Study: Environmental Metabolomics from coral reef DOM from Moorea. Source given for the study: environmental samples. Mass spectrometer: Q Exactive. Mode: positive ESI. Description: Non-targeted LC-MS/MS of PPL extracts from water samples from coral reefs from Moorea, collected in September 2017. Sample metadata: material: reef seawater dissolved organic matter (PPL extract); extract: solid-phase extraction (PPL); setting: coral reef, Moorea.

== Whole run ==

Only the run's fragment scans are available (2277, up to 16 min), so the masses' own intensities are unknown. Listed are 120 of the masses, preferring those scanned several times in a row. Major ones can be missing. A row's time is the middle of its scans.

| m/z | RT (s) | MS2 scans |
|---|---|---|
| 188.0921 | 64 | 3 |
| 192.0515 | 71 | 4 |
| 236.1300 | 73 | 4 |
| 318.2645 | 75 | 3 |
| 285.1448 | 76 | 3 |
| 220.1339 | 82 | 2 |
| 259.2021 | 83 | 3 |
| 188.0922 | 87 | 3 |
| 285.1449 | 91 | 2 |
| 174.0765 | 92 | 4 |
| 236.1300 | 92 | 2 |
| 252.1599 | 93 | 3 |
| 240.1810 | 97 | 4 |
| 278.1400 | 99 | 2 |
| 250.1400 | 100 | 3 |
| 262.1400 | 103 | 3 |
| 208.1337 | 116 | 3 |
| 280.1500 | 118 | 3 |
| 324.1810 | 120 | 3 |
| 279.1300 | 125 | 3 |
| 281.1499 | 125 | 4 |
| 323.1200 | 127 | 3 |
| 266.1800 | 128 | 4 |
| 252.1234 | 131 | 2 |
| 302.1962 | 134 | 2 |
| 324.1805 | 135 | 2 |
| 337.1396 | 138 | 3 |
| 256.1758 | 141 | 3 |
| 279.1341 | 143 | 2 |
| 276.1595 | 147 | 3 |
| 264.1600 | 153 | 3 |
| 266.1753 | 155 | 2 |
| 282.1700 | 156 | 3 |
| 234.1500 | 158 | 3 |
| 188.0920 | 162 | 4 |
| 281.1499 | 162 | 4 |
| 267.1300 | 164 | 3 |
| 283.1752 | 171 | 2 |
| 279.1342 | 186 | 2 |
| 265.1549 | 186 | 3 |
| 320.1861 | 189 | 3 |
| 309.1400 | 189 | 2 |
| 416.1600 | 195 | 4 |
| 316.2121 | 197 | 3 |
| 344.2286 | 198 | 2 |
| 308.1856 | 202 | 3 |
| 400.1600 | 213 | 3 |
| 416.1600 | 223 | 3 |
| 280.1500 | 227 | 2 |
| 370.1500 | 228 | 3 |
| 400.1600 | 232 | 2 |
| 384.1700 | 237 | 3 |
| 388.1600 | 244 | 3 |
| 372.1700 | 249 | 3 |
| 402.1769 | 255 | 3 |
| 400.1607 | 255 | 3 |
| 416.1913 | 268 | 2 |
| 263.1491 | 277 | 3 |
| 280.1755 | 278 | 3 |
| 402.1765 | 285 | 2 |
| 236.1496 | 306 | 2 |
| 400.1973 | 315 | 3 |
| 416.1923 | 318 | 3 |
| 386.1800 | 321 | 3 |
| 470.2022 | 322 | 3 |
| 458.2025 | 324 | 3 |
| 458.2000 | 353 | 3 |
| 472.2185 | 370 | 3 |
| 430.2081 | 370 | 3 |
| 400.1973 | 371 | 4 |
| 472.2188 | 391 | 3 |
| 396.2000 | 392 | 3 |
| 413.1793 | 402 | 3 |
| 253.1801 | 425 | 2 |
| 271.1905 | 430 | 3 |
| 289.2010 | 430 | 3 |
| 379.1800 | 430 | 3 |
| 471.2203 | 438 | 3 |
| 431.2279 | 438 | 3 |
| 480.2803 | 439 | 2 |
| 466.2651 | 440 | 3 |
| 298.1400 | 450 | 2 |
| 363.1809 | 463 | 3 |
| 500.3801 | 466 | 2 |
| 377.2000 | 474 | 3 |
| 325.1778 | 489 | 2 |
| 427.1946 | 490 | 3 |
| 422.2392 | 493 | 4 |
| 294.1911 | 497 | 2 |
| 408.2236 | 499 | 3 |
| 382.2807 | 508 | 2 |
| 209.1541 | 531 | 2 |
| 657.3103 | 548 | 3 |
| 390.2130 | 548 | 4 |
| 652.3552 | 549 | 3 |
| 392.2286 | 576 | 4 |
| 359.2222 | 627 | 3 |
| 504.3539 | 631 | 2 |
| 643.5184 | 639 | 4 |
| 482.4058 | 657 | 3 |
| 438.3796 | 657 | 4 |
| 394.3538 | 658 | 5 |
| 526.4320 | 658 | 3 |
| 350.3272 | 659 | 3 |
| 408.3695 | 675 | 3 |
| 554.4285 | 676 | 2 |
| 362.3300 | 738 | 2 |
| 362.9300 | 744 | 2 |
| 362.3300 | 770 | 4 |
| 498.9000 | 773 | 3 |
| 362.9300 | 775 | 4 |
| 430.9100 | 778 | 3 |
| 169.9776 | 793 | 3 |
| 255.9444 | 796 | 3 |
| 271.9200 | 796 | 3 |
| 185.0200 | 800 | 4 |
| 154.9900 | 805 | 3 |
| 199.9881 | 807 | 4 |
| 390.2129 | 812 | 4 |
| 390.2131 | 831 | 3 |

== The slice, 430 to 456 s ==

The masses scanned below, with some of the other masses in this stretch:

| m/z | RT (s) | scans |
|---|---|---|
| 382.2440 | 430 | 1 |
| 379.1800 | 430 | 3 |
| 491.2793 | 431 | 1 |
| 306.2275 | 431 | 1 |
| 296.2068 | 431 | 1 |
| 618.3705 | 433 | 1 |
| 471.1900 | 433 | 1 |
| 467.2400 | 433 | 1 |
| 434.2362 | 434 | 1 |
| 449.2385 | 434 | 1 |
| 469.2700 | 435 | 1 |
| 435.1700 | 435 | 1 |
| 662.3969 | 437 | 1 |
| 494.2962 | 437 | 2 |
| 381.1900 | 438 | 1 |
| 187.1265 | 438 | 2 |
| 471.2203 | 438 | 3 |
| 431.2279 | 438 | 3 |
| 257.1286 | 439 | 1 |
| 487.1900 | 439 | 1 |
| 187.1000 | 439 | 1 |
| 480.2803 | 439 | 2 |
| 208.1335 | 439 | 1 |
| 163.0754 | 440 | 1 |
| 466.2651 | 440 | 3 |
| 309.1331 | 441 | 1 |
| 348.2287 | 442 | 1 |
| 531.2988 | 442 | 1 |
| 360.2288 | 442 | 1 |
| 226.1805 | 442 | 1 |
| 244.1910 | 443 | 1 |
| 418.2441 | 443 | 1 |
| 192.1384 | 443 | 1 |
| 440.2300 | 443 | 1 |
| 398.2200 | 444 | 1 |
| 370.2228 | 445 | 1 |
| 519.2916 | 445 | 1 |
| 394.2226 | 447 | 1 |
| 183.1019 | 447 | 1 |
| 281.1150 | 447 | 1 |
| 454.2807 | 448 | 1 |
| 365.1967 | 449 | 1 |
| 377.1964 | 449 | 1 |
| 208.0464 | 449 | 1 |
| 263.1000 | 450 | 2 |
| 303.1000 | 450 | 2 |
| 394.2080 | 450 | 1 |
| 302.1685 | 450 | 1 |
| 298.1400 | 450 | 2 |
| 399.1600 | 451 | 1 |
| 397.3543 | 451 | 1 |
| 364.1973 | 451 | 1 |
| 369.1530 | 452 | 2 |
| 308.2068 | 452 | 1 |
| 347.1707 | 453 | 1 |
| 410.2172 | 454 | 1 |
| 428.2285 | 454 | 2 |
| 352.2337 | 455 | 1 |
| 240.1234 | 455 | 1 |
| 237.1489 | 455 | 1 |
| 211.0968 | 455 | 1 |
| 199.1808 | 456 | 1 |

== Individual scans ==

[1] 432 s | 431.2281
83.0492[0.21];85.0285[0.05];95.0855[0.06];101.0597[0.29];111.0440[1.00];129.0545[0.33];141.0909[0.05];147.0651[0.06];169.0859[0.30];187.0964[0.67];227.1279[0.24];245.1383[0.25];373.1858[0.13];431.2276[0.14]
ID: Composition C21H35O9+; not identified further.
Peaks: m/z 431.2276 C21H35O9+ (precursor); m/z 373.1858 C18H29O8+ loss of C3H6O; m/z 245.1383 C12H21O5+; m/z 227.1279 C12H19O4+; m/z 187.0964 C9H15O4+; m/z 169.0859 C9H13O3+; m/z 147.0651 C6H11O4+; m/z 141.0909 C8H13O2+; m/z 129.0545 C6H9O3+; m/z 111.0440 C6H7O2+; m/z 101.0597 C5H9O2+; m/z 95.0855 C7H11+; m/z 85.0285 C4H5O2+; m/z 83.0492 C5H7O+

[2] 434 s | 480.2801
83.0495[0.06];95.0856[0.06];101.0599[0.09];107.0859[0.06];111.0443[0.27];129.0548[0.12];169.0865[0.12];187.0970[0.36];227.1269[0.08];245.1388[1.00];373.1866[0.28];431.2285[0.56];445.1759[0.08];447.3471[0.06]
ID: Ion C22H42NO10+, likely [M+NH4]+ of C22H38O10; structure open.
Peaks: m/z 431.2285 C21H35O9+; m/z 245.1388 C12H21O5+; m/z 187.0970 C9H15O4+; m/z 169.0865 C9H13O3+; m/z 129.0548 C6H9O3+; m/z 111.0443 C6H7O2+; m/z 107.0859 C8H11+; m/z 101.0599 C5H9O2+; m/z 95.0856 C7H11+; m/z 83.0495 C5H7O+

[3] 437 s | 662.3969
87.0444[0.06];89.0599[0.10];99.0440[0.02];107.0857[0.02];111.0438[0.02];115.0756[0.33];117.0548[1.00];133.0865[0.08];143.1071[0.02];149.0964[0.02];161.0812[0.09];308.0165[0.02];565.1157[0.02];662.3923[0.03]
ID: Ion C29H60NO15+, likely [M+NH4]+ of C29H56O15; structure open.
Possible structures for C29H56O15 [M+NH4]+ (probability): C=COCCOCCOCCOCCOCCOCCOCCOCCOCCOCCOCCOCCOCC(=O)OC 0.37; C=COCCOCCOCCOCCOCCOCCOCCOCCOCCOCCOCCOCCOCCC(=O)O 0.12; none of these 0.51
Peaks: m/z 662.3923 C29H60NO15+ (precursor); m/z 161.0812 C7H13O4+; m/z 133.0865 C6H13O3+; m/z 117.0548 C5H9O3+; m/z 115.0756 C6H11O2+; m/z 89.0599 C4H9O2+; m/z 87.0444 C4H7O2+

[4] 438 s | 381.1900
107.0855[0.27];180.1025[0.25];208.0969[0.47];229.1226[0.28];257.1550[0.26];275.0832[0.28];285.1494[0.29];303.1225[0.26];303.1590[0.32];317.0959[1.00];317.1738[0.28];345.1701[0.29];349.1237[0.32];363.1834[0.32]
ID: Tentative composition C20H29O7+. This scan alone may not settle the call.
Peaks: m/z 345.1701 C20H25O5+ loss of 2 H2O; m/z 303.1590 C18H23O4+ loss of C2H6O3; m/z 303.1225 C17H19O5+; m/z 285.1494 C18H21O3+; m/z 257.1550 C17H21O2+; m/z 229.1226 C15H17O2+; m/z 107.0855 C8H11+

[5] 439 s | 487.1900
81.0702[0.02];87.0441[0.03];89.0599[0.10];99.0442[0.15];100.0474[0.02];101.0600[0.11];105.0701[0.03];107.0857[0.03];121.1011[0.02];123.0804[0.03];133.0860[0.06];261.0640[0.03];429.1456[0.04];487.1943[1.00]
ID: Low-mass fragments fit 133.0860 C6H13O3+, 123.0804 C8H11O+, 121.1011 C9H13+, 107.0857 C8H11+, 105.0701 C8H9+, 101.0600 C5H9O2+, 99.0442 C5H7O2+, 89.0599 C4H9O2+, 87.0441 C4H7O2+, 81.0702 C6H9+. Possible markers: 133.0860 (polyethylene glycol unit), 89.0599 (polyethylene glycol unit). Ranked ion formulas (unconfirmed): C19H32N2NaO11+, score 0.13; C25H31N2O6S+, score 0.11.

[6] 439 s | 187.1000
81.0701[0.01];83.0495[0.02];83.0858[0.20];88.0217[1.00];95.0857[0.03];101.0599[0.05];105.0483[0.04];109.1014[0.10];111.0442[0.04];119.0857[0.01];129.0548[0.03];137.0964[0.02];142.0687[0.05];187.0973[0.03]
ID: Low-mass fragments fit 109.1014 C8H13+, 83.0858 C6H11+.

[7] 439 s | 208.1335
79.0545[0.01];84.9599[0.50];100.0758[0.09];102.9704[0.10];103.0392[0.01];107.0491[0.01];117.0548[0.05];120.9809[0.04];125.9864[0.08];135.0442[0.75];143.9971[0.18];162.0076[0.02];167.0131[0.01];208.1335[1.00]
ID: Composition C12H18NO2+; not identified further.

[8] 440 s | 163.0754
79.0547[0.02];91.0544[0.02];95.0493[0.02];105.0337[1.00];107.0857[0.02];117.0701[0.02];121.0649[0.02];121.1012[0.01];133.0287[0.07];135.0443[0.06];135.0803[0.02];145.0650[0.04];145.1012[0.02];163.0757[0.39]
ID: Composition C10H11O2+; not identified further.
Peaks: m/z 163.0757 C10H11O2+ (precursor); m/z 145.0650 C10H9O+ loss of H2O; m/z 135.0443 C8H7O2+ loss of C2H4; m/z 133.0287 C8H5O2+ loss of C2H6; m/z 105.0337 C7H5O+ loss of C3H6O

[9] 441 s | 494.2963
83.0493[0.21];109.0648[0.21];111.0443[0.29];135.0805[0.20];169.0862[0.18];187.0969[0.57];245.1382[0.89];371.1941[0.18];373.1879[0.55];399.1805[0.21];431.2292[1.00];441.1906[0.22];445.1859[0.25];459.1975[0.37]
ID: Ion C23H44NO10+, likely [M+NH4]+ of C23H40O10; structure open.
Peaks: m/z 431.2292 C21H35O9+; m/z 245.1382 C12H21O5+; m/z 187.0969 C9H15O4+; m/z 169.0862 C9H13O3+; m/z 135.0805 C9H11O+; m/z 111.0443 C6H7O2+; m/z 109.0648 C7H9O+; m/z 83.0493 C5H7O+

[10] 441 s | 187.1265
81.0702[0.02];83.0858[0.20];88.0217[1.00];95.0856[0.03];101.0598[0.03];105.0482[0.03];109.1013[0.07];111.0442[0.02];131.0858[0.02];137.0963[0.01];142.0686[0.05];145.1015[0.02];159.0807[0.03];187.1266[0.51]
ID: Likely 3-cyclohexyl-1,1-dimethylthiourea, CN(C)C(=S)NC1CCCCC1 (C9H18N2S, [M+H]+).
Possible structures for C9H18N2S [M+H]+ (probability): 3-cyclohexyl-1,1-dimethylthiourea, CN(C)C(=S)NC1CCCCC1 0.74; none of these 0.26
Peaks: m/z 187.1266 C9H19N2S+ (precursor); m/z 142.0686 C7H12NS+ loss of C2H7N; m/z 109.1013 C8H13+ loss of CH6N2S; m/z 88.0217 C3H6NS+ loss of C6H13N; m/z 83.0858 C6H11+ (*C1CCCCC1)

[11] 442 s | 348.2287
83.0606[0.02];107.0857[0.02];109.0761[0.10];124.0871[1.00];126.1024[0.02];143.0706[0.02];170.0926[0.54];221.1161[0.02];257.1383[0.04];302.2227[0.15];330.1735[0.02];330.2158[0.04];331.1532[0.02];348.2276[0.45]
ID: Ion C19H30N3O3+, likely [M+H]+ of C19H29N3O3; structure open.
Peaks: m/z 348.2276 C19H30N3O3+ (precursor); m/z 302.2227 C18H28N3O+ loss of CH2O2; m/z 170.0926 C7H12N3O2+; m/z 124.0871 C6H10N3+; m/z 109.0761 C6H9N2+

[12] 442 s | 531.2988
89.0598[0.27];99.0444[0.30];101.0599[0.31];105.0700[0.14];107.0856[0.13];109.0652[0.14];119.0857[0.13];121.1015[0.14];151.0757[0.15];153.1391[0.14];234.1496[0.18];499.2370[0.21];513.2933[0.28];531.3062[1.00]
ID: Low-mass fragments fit 153.1391 C9H17N2+, 121.1015 C9H13+, 119.0857 C9H11+, 109.0652 C7H9O+, 107.0856 C8H11+, 105.0700 C8H9+, 101.0599 C5H9O2+, 99.0444 C5H7O2+, 89.0598 C4H9O2+. Possible markers: 89.0598 (polyethylene glycol unit).

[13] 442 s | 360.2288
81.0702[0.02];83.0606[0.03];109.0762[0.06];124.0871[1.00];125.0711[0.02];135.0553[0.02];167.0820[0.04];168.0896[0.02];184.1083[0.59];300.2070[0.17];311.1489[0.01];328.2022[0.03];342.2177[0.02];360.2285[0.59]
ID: Tentative composition C20H30N3O3+. Class: Carboxylic acids and derivatives.
Peaks: m/z 360.2285 C20H30N3O3+ (precursor); m/z 300.2070 C18H26N3O+ loss of C2H4O2; m/z 184.1083 C8H14N3O2+; m/z 124.0871 C6H10N3+; m/z 109.0762 C6H9N2+

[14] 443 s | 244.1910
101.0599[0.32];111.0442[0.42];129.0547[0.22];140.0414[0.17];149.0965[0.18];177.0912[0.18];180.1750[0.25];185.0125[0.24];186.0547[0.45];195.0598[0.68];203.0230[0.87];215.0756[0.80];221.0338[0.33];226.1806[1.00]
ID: Tentative composition C13H26NO3+.

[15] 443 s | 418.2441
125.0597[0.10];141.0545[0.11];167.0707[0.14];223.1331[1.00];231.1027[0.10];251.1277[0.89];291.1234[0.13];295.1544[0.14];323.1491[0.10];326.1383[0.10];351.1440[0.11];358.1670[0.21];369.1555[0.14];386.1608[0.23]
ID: Tentative composition C20H36NO8+. Another ion of the same compound would help confirm this. Much of the strong signal is not assigned to this ion.

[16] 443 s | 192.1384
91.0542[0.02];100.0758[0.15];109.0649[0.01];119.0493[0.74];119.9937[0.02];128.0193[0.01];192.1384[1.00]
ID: [M+H]+ of C12H17NO; best candidate, uncertain: DEET, CCN(CC)C(=O)c1cccc(C)c1. Class: Benzene and substituted derivatives.
Possible structures for C12H17NO [M+H]+ (probability): DEET, CCN(CC)C(=O)c1cccc(C)c1 0.53; none of these 0.47
Peaks: m/z 192.1384 C12H18NO+ (precursor); m/z 119.0493 C8H7O+ loss of C4H11N; m/z 100.0758 C5H10NO+ loss of C7H8

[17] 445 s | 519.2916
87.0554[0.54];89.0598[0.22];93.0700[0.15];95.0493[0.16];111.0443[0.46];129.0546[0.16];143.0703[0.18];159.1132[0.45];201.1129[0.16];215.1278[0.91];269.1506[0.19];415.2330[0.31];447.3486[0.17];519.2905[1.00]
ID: Ion C24H43N2O10+, likely [M+H]+ of C24H42N2O10; structure open.
Peaks: m/z 519.2905 C24H43N2O10+ (precursor); m/z 415.2330 C21H35O8+; m/z 269.1506 C13H21N2O4+; m/z 215.1278 C11H19O4+; m/z 201.1129 C10H17O4+; m/z 159.1132 C7H15N2O2+; m/z 143.0703 C7H11O3+; m/z 129.0546 C6H9O3+; m/z 111.0443 C6H7O2+; m/z 95.0493 C6H7O+; m/z 93.0700 C7H9+; m/z 89.0598 C4H9O2+; m/z 87.0554 C3H7N2O+

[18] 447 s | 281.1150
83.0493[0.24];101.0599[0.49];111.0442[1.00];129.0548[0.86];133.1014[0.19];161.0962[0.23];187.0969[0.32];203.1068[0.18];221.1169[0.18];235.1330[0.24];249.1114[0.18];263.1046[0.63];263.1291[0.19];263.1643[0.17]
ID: Tentative composition C13H22KO4+. Another ion of the same compound would help confirm this.
Peaks: m/z 263.1046 C13H20KO3+ loss of H2O; m/z 187.0969 C9H15O4+ loss of C4H7K; m/z 161.0962 C11H13O+; m/z 133.1014 C10H13+; m/z 129.0548 C6H9O3+; m/z 111.0442 C6H7O2+; m/z 101.0599 C5H9O2+; m/z 83.0493 C5H7O+

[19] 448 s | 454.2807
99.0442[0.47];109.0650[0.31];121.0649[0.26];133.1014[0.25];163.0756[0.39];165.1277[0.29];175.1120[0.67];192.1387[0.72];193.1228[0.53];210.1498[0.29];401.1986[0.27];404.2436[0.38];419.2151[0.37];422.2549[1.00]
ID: Composition C24H40NO7+; not identified further.
Peaks: m/z 422.2549 C23H36NO6+ loss of CH4O; m/z 404.2436 C23H34NO5+; m/z 210.1498 C12H20NO2+; m/z 193.1228 C12H17O2+; m/z 192.1387 C12H18NO+; m/z 175.1120 C12H15O+; m/z 165.1277 C11H17O+; m/z 163.0756 C10H11O2+; m/z 133.1014 C10H13+; m/z 121.0649 C8H9O+; m/z 109.0650 C7H9O+; m/z 99.0442 C5H7O2+

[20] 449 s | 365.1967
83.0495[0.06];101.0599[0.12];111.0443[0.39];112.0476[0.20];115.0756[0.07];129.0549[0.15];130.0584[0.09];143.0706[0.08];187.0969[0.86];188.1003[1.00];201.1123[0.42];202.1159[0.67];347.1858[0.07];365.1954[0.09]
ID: Ion C20H29O6+, likely [M+H]+ of C20H28O6; structure open.
Peaks: m/z 365.1954 C20H29O6+ (precursor); m/z 347.1858 C20H27O5+ loss of H2O; m/z 201.1123 C10H17O4+; m/z 187.0969 C9H15O4+; m/z 143.0706 C7H11O3+; m/z 129.0549 C6H9O3+; m/z 115.0756 C6H11O2+; m/z 111.0443 C6H7O2+; m/z 101.0599 C5H9O2+; m/z 83.0495 C5H7O+

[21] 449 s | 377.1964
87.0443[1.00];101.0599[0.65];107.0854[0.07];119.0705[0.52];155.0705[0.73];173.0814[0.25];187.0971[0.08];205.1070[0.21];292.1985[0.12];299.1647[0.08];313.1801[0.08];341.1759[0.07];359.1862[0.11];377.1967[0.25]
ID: Composition C21H29O6+; not identified further.
Peaks: m/z 377.1967 C21H29O6+ (precursor); m/z 359.1862 C21H27O5+ loss of H2O; m/z 341.1759 C21H25O4+ loss of 2 H2O; m/z 313.1801 C20H25O3+ loss of CH2O2 + H2O; m/z 299.1647 C19H23O3+ loss of C2H6O3; m/z 205.1070 C9H17O5+; m/z 187.0971 C9H15O4+; m/z 173.0814 C8H13O4+; m/z 155.0705 C8H11O3+; m/z 119.0705 C5H11O3+; m/z 107.0854 C8H11+; m/z 101.0599 C5H9O2+; m/z 87.0443 C4H7O2+

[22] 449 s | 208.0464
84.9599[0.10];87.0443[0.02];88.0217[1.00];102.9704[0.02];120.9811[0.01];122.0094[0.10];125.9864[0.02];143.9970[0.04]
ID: Ion C7H14NO2S2+, likely [M+H]+ of C7H13NO2S2; structure open.
Possible structures for C7H13NO2S2 [M+H]+ (probability): methyl 3-(dimethylcarbamothioylsulfanyl)propanoate, COC(=O)CCSC(=S)N(C)C 0.28; CC(CC(=O)O)SC(=S)N(C)C (in silico) 0.07; none of these 0.65
Peaks: m/z 122.0094 C3H8NS2+ loss of C4H6O2; m/z 88.0217 C3H6NS+

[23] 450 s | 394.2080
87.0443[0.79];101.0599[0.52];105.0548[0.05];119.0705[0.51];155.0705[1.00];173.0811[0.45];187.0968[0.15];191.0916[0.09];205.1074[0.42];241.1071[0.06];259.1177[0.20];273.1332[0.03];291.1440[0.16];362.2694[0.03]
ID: Ion C17H32NO9+, likely [M+NH4]+ of C17H28O9; structure open. Class: Carboxylic acids and derivatives.
Peaks: m/z 291.1440 C13H23O7+; m/z 259.1177 C12H19O6+; m/z 205.1074 C9H17O5+; m/z 191.0916 C8H15O5+; m/z 187.0968 C9H15O4+; m/z 173.0811 C8H13O4+; m/z 155.0705 C8H11O3+; m/z 119.0705 C5H11O3+; m/z 105.0548 C4H9O3+; m/z 101.0599 C5H9O2+; m/z 87.0443 C4H7O2+

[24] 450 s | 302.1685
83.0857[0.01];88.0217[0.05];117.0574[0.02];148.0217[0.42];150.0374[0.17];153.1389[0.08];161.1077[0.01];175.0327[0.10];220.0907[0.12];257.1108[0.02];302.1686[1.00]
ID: Ranked ion formulas (unconfirmed): C17H24N3S+, score 0.86. Top candidate: [M+H]+ of C17H23N3S. Assuming C17H24N3S+: assigned ions: 257.1108 C15H17N2S+, 220.0907 C11H14N3S+, 175.0327 C9H7N2S+, 153.1389 C9H17N2+, 150.0374 C8H8NS+, 148.0217 C8H6NS+, 88.0217 C3H6NS+.

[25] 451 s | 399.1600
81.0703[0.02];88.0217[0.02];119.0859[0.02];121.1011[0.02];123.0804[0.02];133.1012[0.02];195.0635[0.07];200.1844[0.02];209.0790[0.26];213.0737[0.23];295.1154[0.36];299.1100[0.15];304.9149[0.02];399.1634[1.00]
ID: Low-mass fragments fit 119.0859 C9H11+.

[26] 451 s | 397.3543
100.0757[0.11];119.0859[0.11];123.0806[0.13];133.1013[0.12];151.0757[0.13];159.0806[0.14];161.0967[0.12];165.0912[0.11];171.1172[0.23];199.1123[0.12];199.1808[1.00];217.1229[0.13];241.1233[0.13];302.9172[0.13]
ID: Tentative composition C22H45N4O2+. Another ion of the same compound would help confirm this.
Peaks: m/z 217.1229 C14H17O2+; m/z 199.1808 C11H23N2O+; m/z 199.1123 C14H15O+; m/z 171.1172 C13H15+; m/z 165.0912 C10H13O2+; m/z 161.0967 C11H13O+; m/z 159.0806 C11H11O+; m/z 151.0757 C9H11O2+; m/z 133.1013 C10H13+; m/z 123.0806 C8H11O+; m/z 119.0859 C9H11+; m/z 100.0757 C5H10NO+

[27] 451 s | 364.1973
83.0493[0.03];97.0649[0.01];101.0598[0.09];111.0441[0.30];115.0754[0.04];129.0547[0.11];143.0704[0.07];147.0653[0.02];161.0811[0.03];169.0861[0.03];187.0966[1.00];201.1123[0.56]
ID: Ion C16H30NO8+, likely [M+NH4]+ of C16H26O8; structure open. Class: Carboxylic acids and derivatives.
Peaks: m/z 201.1123 C10H17O4+; m/z 187.0966 C9H15O4+; m/z 143.0704 C7H11O3+; m/z 129.0547 C6H9O3+; m/z 115.0754 C6H11O2+; m/z 111.0441 C6H7O2+; m/z 101.0598 C5H9O2+

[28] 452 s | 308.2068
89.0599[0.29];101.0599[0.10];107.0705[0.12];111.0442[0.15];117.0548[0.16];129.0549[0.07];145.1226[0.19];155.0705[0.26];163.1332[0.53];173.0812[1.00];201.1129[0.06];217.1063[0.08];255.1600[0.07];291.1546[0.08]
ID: Composition C14H30NO6+; not identified further.
Peaks: m/z 255.1600 C14H23O4+ loss of 2 H2O + NH3; m/z 163.1332 C8H19O3+; m/z 155.0705 C8H11O3+; m/z 145.1226 C8H17O2+; m/z 129.0549 C6H9O3+; m/z 117.0548 C5H9O3+; m/z 111.0442 C6H7O2+; m/z 107.0705 C4H11O3+; m/z 101.0599 C5H9O2+; m/z 89.0599 C4H9O2+

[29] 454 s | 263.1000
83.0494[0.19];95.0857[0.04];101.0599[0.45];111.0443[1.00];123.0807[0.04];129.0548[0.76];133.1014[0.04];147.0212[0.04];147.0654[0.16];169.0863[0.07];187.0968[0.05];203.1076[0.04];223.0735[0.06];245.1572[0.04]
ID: Low-mass fragments fit 147.0654 C6H11O4+, 129.0548 C6H9O3+, 111.0443 C6H7O2+, 101.0599 C5H9O2+, 83.0494 C5H7O+.

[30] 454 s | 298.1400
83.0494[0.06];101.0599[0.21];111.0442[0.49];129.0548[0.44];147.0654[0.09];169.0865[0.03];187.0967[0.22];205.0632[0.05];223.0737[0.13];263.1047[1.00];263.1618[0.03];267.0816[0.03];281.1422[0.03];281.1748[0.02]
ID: Low-mass fragments fit 147.0654 C6H11O4+, 129.0548 C6H9O3+, 111.0442 C6H7O2+, 101.0599 C5H9O2+, 83.0494 C5H7O+.

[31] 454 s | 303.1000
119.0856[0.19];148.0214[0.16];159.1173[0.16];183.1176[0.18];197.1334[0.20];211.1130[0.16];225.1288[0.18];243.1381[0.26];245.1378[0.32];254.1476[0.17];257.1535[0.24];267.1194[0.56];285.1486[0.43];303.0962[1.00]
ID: Low-mass fragments fit 159.1173 C12H15+, 119.0856 C9H11+.

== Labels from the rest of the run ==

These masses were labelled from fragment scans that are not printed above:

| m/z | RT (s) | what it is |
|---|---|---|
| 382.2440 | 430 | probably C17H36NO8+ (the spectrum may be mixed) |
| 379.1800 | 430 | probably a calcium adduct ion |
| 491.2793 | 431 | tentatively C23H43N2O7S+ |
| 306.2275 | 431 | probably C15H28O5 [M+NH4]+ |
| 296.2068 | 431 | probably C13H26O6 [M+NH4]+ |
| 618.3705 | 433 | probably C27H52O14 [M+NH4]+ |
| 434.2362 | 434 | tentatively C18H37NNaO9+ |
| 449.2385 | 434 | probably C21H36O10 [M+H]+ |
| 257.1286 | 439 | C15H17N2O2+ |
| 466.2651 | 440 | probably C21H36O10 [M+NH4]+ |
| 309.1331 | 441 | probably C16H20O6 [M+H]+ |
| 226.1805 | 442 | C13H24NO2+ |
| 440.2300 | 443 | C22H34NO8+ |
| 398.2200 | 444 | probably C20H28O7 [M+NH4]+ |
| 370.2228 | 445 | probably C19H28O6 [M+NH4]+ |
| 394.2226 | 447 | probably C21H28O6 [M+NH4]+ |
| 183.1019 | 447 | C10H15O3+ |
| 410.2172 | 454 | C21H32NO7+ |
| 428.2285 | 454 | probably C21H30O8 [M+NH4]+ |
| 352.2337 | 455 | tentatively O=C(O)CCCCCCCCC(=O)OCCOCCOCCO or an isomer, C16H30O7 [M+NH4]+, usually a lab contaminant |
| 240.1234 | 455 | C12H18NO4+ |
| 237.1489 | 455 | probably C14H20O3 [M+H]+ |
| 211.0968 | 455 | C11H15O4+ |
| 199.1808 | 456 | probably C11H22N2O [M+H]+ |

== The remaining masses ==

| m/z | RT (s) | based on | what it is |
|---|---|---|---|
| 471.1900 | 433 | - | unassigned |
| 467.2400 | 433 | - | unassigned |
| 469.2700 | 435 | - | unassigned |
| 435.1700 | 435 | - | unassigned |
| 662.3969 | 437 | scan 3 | probably C29H56O15 [M+NH4]+ |
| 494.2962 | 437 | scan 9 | probably C23H40O10 [M+NH4]+ |
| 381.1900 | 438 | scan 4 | tentatively C20H29O7+ |
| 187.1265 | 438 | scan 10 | likely 3-cyclohexyl-1,1-dimethylthiourea, C9H18N2S [M+H]+ |
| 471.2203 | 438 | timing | probably [M+Na]+ of the molecule that gives 449.2385 (C21H36O10) |
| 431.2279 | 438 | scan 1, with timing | probably [M+H-H2O]+ of the molecule that gives 449.2385 (C21H36O10) |
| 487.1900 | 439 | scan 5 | unassigned |
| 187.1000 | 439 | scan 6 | unassigned |
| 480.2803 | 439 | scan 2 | probably C22H38O10 [M+NH4]+ |
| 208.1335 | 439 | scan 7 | probably C12H18NO2+ |
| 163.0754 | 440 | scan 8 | C10H11O2+ |
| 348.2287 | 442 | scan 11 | probably C19H29N3O3 [M+H]+ |
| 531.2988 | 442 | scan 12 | unassigned |
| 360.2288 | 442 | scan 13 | tentatively C20H30N3O3+ |
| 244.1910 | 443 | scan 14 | tentatively C13H26NO3+ |
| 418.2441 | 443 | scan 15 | tentatively C20H36NO8+ (the spectrum may be mixed) |
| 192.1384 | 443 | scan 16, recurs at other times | tentatively DEET, C12H17NO [M+H]+ (perhaps background, or a peak's tail) |
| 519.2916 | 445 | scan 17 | probably C24H42N2O10 [M+H]+ |
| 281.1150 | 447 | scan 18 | tentatively C13H22KO4+ |
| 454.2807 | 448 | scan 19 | C24H40NO7+ |
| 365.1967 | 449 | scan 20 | probably C20H28O6 [M+H]+ |
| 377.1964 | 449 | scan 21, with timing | probably [M+H]+ of the molecule that gives 394.2226 (C21H28O6) |
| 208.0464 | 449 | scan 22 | probably C7H13NO2S2 [M+H]+ |
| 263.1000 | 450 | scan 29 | unassigned |
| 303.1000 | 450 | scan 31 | unassigned |
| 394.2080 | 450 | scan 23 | probably C17H28O9 [M+NH4]+ |
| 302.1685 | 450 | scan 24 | unassigned |
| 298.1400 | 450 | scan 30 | unassigned |
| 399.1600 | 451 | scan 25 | unassigned |
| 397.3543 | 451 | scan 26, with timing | probably [2M+H]+ of the molecule that gives 199.1808 (C11H22N2O) |
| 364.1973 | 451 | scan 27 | probably C16H26O8 [M+NH4]+ |
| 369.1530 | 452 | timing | probably [M+Na]+ of the molecule that gives 364.1973 (C16H26O8) |
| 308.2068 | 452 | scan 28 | C14H30NO6+ |
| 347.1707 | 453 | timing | probably [M+H]+ of the molecule that gives 364.1973 (C16H26O8) |

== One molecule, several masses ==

- At 434 s, 3 masses probably come from one molecule, C21H36O10: 449.2385 [M+H]+, 471.2203 [M+Na]+ and 431.2279 [M+H-H2O]+.
- At 447 s, 2 masses probably come from one molecule, C21H28O6: 394.2226 [M+NH4]+ and 377.1964 [M+H]+.
- At 451 s, 3 masses probably come from one molecule, C16H26O8: 364.1973 [M+NH4]+, 347.1707 [M+H]+ and 369.1530 [M+Na]+.
- At 456 s, 2 masses probably come from one molecule, C11H22N2O: 199.1808 [M+H]+ and 397.3543 [2M+H]+.